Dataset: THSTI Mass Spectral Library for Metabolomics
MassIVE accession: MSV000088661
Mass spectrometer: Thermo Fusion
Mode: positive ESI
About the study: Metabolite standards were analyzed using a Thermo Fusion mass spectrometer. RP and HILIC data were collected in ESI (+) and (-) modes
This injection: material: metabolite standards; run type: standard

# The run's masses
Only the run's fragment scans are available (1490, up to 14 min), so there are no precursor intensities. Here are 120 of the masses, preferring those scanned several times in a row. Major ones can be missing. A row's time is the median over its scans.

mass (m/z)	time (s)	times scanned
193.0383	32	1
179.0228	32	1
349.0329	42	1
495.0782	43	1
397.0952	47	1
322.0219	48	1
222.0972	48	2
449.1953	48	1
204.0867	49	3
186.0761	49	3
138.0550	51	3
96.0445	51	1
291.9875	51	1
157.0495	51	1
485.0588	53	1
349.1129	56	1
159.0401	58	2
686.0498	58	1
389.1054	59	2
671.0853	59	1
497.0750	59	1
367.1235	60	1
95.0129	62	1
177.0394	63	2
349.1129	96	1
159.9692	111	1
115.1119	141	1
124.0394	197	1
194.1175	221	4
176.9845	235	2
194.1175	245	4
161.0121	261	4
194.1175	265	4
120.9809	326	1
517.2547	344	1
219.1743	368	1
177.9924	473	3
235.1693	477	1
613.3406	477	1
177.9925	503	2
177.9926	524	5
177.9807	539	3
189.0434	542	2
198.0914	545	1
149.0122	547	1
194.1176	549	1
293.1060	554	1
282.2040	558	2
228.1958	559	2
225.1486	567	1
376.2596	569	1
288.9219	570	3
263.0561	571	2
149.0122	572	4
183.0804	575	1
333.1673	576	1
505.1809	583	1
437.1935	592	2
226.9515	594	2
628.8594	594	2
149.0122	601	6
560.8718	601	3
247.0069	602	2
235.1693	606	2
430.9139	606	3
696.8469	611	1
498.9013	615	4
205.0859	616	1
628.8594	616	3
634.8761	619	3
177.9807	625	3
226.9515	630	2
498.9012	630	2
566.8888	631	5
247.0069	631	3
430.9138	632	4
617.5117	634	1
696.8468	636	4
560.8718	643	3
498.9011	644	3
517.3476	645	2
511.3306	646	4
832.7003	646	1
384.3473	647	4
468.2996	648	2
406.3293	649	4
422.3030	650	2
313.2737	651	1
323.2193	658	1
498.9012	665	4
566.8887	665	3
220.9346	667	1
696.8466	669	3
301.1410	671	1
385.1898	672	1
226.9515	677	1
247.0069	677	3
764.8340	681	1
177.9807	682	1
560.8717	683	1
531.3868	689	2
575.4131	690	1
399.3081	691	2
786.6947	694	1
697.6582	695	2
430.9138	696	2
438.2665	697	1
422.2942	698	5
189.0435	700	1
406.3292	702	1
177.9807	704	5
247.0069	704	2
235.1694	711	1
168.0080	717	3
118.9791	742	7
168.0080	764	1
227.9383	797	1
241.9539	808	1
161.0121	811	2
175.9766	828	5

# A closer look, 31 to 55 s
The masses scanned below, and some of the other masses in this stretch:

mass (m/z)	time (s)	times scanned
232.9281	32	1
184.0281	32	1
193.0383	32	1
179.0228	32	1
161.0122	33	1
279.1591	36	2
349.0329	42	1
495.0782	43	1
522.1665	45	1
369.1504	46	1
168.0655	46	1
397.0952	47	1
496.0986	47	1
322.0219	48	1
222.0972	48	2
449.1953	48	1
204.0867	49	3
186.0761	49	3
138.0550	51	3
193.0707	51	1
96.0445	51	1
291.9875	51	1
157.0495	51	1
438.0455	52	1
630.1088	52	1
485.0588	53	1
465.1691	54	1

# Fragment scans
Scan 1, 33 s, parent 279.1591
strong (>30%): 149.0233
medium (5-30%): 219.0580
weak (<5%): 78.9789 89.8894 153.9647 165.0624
C16H23O4+; most likely C16H22O4 as [M+H]+. No structure assigned.
Fragment ions:
- 149.0233: C8H5O3+

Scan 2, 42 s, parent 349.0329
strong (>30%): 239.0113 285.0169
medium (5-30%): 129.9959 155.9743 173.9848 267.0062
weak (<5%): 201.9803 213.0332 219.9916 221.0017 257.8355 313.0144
Losses from the precursor: CH2O2 + H2O to 285.0169. Ranked ion formulas (unconfirmed): C9H16N2NaO7P2+, score 0.11. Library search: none.

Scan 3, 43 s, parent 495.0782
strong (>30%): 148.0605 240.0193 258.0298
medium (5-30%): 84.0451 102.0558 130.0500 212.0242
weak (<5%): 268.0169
No confident formula. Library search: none.

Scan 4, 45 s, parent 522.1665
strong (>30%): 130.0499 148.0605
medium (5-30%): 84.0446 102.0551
No confident formula. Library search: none.

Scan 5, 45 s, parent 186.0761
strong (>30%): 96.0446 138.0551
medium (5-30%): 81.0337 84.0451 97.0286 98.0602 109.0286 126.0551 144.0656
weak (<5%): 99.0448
Composition C8H12NO4+; not identified further.
Fragment ions:
- 81.0337: C5H5O+
- 84.0451: C4H6NO+
- 96.0446: C5H6NO+ (C3H6O3 lost)
- 97.0286: C5H5O2+ (C3H7NO2 lost)
- 98.0602: C5H8NO+ (C3H4O3 lost)
- 99.0448: C5H7O2+ (C3H5NO2 lost)
- 109.0286: C6H5O2+ (C2H7NO2 lost)
- 126.0551: C6H8NO2+ (C2H4O2 lost)
- 138.0551: C7H8NO2+ (CH4O2 lost)
- 144.0656: C6H10NO3+ (C2H2O lost)

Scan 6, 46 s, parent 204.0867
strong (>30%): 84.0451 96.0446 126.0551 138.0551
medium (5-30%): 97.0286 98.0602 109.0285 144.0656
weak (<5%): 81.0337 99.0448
Neutral formula C8H15NO6 ([M+H-H2O]+); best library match N-acetylglucosamine, SMILES CC(=O)NC1C(O)OC(CO)C(O)C1O. Could also be N-Acetyl-D-Mannosamine (CC(O)=NC(C=O)C(O)C(O)C(O)CO).
Fragment ions:
- 81.0337: C5H5O+
- 84.0451: C4H6NO+
- 96.0446: C5H6NO+
- 97.0286: C5H5O2+
- 98.0602: C5H8NO+
- 99.0448: C5H7O2+
- 109.0285: C6H5O2+
- 126.0551: C6H8NO2+ (C2H6O3 lost)
- 138.0551: C7H8NO2+
- 144.0656: C6H10NO3+ (C2H4O2 lost)

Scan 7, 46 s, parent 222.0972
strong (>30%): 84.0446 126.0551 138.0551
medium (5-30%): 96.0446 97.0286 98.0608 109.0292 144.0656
Appears at about the same time as scan 6, and together they fit one molecule, C8H15NO6, as [M+H-H2O]+ there and [M+H]+ here. The ion is then C8H16NO6+.
Fragment ions:
- 84.0446: C4H6NO+
- 96.0446: C5H6NO+
- 97.0286: C5H5O2+
- 98.0608: C5H8NO+
- 109.0292: C6H5O2+
- 126.0551: C6H8NO2+
- 138.0551: C7H8NO2+
- 144.0656: C6H10NO3+ (C2H6O3 lost)
Possible structures for C8H15NO6 [M+H]+ (probability):
- N-acetylglucosamine, CC(=O)NC1C(O)OC(CO)C(O)C1O: 37%
- N-Acetyl-D-Mannosamine, CC(=O)NC(C=O)C(O)C(O)C(O)CO: 11%
- CC(=O)NC(C(=O)C(O)CO)C(O)CO: 4%
- other: 48%

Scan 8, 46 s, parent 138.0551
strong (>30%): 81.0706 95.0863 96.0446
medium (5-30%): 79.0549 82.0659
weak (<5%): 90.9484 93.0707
Composition C7H8NO2+; not identified further.
Fragment ions:
- 79.0549: C6H7+ (CHNO2 lost)
- 82.0659: C5H8N+ (C2O2 lost)
- 96.0446: C5H6NO+ (C2H2O lost)

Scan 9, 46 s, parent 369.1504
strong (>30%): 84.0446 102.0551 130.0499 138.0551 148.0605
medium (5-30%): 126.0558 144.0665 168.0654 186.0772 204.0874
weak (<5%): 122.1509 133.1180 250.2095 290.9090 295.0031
Ion formula probably C13H25N2O10+.
Fragment ions:
- 84.0446: C4H6NO+
- 102.0551: C4H8NO2+
- 126.0558: C6H8NO2+
- 130.0499: C5H8NO3+
- 138.0551: C7H8NO2+
- 144.0665: C6H10NO3+
- 148.0605: C5H10NO4+
- 186.0772: C8H12NO4+
- 204.0874: C8H14NO5+

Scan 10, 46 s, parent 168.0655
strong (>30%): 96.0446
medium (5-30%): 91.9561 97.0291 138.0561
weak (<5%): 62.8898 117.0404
C8H10NO3+; most likely C8H9NO3 as [M+H]+. No structure assigned.
Fragment ions:
- 96.0446: C5H6NO+ (C3H4O2 lost)
- 97.0291: C5H5O2+ (C3H5NO lost)
- 138.0561: C7H8NO2+ (CH2O lost)

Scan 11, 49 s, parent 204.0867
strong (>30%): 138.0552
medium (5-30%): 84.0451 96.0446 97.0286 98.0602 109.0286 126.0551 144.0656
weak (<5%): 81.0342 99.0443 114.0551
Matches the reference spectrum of N-acetylglucosamine. Formula C8H15NO6, ion [M+H-H2O]+, structure CC(=O)NC1C(O)OC(CO)C(O)C1O. Alternative with the same formula: N-Acetyl-D-Mannosamine (CC(O)=NC(C=O)C(O)C(O)C(O)CO).
Fragment ions:
- 81.0342: C5H5O+
- 84.0451: C4H6NO+
- 96.0446: C5H6NO+
- 97.0286: C5H5O2+
- 98.0602: C5H8NO+
- 99.0443: C5H7O2+
- 109.0286: C6H5O2+
- 114.0551: C5H8NO2+ (C3H6O3 lost)
- 126.0551: C6H8NO2+ (C2H6O3 lost)
- 138.0552: C7H8NO2+
- 144.0656: C6H10NO3+ (C2H4O2 lost)

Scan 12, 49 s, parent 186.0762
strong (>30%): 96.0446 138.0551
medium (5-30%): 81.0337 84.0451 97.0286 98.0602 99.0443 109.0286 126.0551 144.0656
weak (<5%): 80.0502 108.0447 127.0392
Comes out with scan 6, and together they fit one molecule, C8H15NO6, as [M+H-H2O]+ there and [M+H-2H2O]+ here. That would make the ion C8H12NO4+.
Fragment ions:
- 81.0337: C5H5O+
- 84.0451: C4H6NO+
- 96.0446: C5H6NO+ (C3H6O3 lost)
- 97.0286: C5H5O2+ (C3H7NO2 lost)
- 98.0602: C5H8NO+ (C3H4O3 lost)
- 99.0443: C5H7O2+ (C3H5NO2 lost)
- 109.0286: C6H5O2+ (C2H7NO2 lost)
- 126.0551: C6H8NO2+ (C2H4O2 lost)
- 138.0551: C7H8NO2+ (CH4O2 lost)
- 144.0656: C6H10NO3+ (C2H2O lost)

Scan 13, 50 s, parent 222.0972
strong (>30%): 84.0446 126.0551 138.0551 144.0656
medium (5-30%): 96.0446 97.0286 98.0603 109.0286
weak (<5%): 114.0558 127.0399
Appears at about the same time as scan 6, and together they fit one molecule, C8H15NO6, as [M+H-H2O]+ there and [M+H]+ here. So this ion is probably C8H16NO6+.
Fragment ions:
- 84.0446: C4H6NO+
- 96.0446: C5H6NO+
- 97.0286: C5H5O2+
- 98.0603: C5H8NO+
- 109.0286: C6H5O2+
- 126.0551: C6H8NO2+
- 138.0551: C7H8NO2+
- 144.0656: C6H10NO3+ (C2H6O3 lost)
Possible structures for C8H15NO6 [M+H]+ (probability):
- N-acetylglucosamine, CC(=O)NC1C(O)OC(CO)C(O)C1O: 38%
- N-Acetyl-D-Mannosamine, CC(=O)NC(C=O)C(O)C(O)C(O)CO: 11%
- CC(=O)NC(C(=O)C(O)CO)C(O)CO: 4%
- other: 47%

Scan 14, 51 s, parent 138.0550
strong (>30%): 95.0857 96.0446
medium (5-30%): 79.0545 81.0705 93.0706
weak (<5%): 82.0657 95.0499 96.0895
Composition C7H8NO2+; not identified further. May be an in-source fragment.
Fragment ions:
- 79.0545: C6H7+ (CHNO2 lost)
- 82.0657: C5H8N+ (C2O2 lost)
- 95.0499: C6H7O+ (HNCO lost)
- 96.0446: C5H6NO+ (C2H2O lost)

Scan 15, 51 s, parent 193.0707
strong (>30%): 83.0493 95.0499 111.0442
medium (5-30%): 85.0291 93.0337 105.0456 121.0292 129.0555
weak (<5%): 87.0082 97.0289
Neutral formula C7H12O6 ([M+H]+); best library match Quinic acid, SMILES O=C(O)C1(O)CC(O)C(O)C(O)C1.
Fragment ions:
- 83.0493: C5H7O+
- 85.0291: C4H5O2+
- 87.0082: C3H3O3+
- 93.0337: C6H5O+
- 95.0499: C6H7O+
- 97.0289: C5H5O2+
- 111.0442: C6H7O2+
- 121.0292: C7H5O2+
- 129.0555: C6H9O3+ (CH2O2 + H2O lost)

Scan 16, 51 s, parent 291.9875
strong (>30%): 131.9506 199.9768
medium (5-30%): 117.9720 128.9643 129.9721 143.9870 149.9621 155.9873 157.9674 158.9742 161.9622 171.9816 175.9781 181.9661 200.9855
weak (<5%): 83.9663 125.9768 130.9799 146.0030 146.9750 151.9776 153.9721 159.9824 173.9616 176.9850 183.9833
Likely inorganic or metal-containing ion.

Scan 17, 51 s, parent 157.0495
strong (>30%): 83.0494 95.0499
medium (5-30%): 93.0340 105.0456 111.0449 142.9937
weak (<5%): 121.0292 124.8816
Comes out with scan 15, and the two masses fit one molecule, C7H12O6, as [M+H]+ there and [M+H-2H2O]+ here. The ion is then C7H9O4+.
Fragment ions:
- 83.0494: C5H7O+ (C2H2O3 lost)
- 93.0340: C6H5O+ (CH2O2 + H2O lost)
- 95.0499: C6H7O+ (CH2O3 lost)
- 111.0449: C6H7O2+ (CH2O2 lost)
- 121.0292: C7H5O2+ (2 H2O lost)

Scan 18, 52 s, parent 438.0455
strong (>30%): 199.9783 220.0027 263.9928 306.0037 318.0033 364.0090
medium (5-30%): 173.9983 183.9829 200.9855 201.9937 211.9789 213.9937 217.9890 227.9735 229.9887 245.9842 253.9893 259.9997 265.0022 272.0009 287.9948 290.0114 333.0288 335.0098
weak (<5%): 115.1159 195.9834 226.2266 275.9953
Losses from the precursor: C5H8O4 to 306.0037. Ranked ion formulas (unconfirmed): C13H16N3O12S+, score 0.28. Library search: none.

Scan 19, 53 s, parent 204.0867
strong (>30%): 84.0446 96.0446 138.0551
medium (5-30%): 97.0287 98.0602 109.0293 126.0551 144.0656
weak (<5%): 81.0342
Neutral formula C8H15NO6 ([M+H-H2O]+); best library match N-acetylglucosamine, SMILES CC(=O)NC1C(O)OC(CO)C(O)C1O. Could also be N-Acetyl-D-Mannosamine (CC(O)=NC(C=O)C(O)C(O)C(O)CO).
Fragment ions:
- 81.0342: C5H5O+
- 84.0446: C4H6NO+
- 96.0446: C5H6NO+
- 97.0287: C5H5O2+
- 98.0602: C5H8NO+
- 109.0293: C6H5O2+
- 126.0551: C6H8NO2+ (C2H6O3 lost)
- 138.0551: C7H8NO2+
- 144.0656: C6H10NO3+ (C2H4O2 lost)

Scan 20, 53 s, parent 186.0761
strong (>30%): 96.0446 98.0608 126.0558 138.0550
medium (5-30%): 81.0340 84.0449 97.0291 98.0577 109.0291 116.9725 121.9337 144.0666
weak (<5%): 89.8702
Comes out with scan 6, and the two masses fit one molecule, C8H15NO6, as [M+H-H2O]+ there and [M+H-2H2O]+ here. So this ion is probably C8H12NO4+.
Fragment ions:
- 81.0340: C5H5O+
- 84.0449: C4H6NO+
- 96.0446: C5H6NO+ (C3H6O3 lost)
- 97.0291: C5H5O2+ (C3H7NO2 lost)
- 98.0608: C5H8NO+ (C3H4O3 lost)
- 109.0291: C6H5O2+ (C2H7NO2 lost)
- 126.0558: C6H8NO2+ (C2H4O2 lost)
- 138.0550: C7H8NO2+ (CH4O2 lost)
- 144.0666: C6H10NO3+ (C2H2O lost)

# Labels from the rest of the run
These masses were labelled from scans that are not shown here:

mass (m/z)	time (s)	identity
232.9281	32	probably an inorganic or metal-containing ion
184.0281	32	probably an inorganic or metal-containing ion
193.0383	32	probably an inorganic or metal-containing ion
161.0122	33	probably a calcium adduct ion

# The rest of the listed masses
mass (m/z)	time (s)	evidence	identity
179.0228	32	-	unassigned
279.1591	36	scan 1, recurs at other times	probably C16H22O4 [M+H]+ (perhaps background, or a peak's tail)
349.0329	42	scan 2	unassigned
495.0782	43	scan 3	unassigned
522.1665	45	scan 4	unassigned
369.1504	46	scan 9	tentatively C13H25N2O10+
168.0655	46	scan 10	probably C8H9NO3 [M+H]+
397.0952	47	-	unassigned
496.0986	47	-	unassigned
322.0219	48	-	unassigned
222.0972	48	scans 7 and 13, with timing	probably [M+H]+ of the molecule that gives 204.0867 (putatively N-acetylglucosamine or an isomer)
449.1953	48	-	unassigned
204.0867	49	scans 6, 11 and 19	putatively N-acetylglucosamine or an isomer, C8H15NO6 [M+H-H2O]+
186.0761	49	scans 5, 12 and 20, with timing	probably [M+H-2H2O]+ of the molecule that gives 204.0867 (putatively N-acetylglucosamine or an isomer)
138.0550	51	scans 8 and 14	C7H8NO2+
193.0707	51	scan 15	putatively Quinic acid, C7H12O6 [M+H]+
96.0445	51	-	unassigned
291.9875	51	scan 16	probably an inorganic or metal-containing ion
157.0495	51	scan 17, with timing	probably [M+H-2H2O]+ of the molecule that gives 193.0707 (putatively Quinic acid)
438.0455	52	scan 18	unassigned
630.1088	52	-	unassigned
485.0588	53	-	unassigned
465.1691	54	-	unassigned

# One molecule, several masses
- At 49 s, 3 masses probably come from one molecule, putatively N-acetylglucosamine or an isomer (C8H15NO6): 204.0867 [M+H-H2O]+, 222.0972 [M+H]+ and 186.0761 [M+H-2H2O]+.
- At 51 s, 2 masses probably come from one molecule, putatively Quinic acid (C7H12O6): 193.0707 [M+H]+ and 157.0495 [M+H-2H2O]+.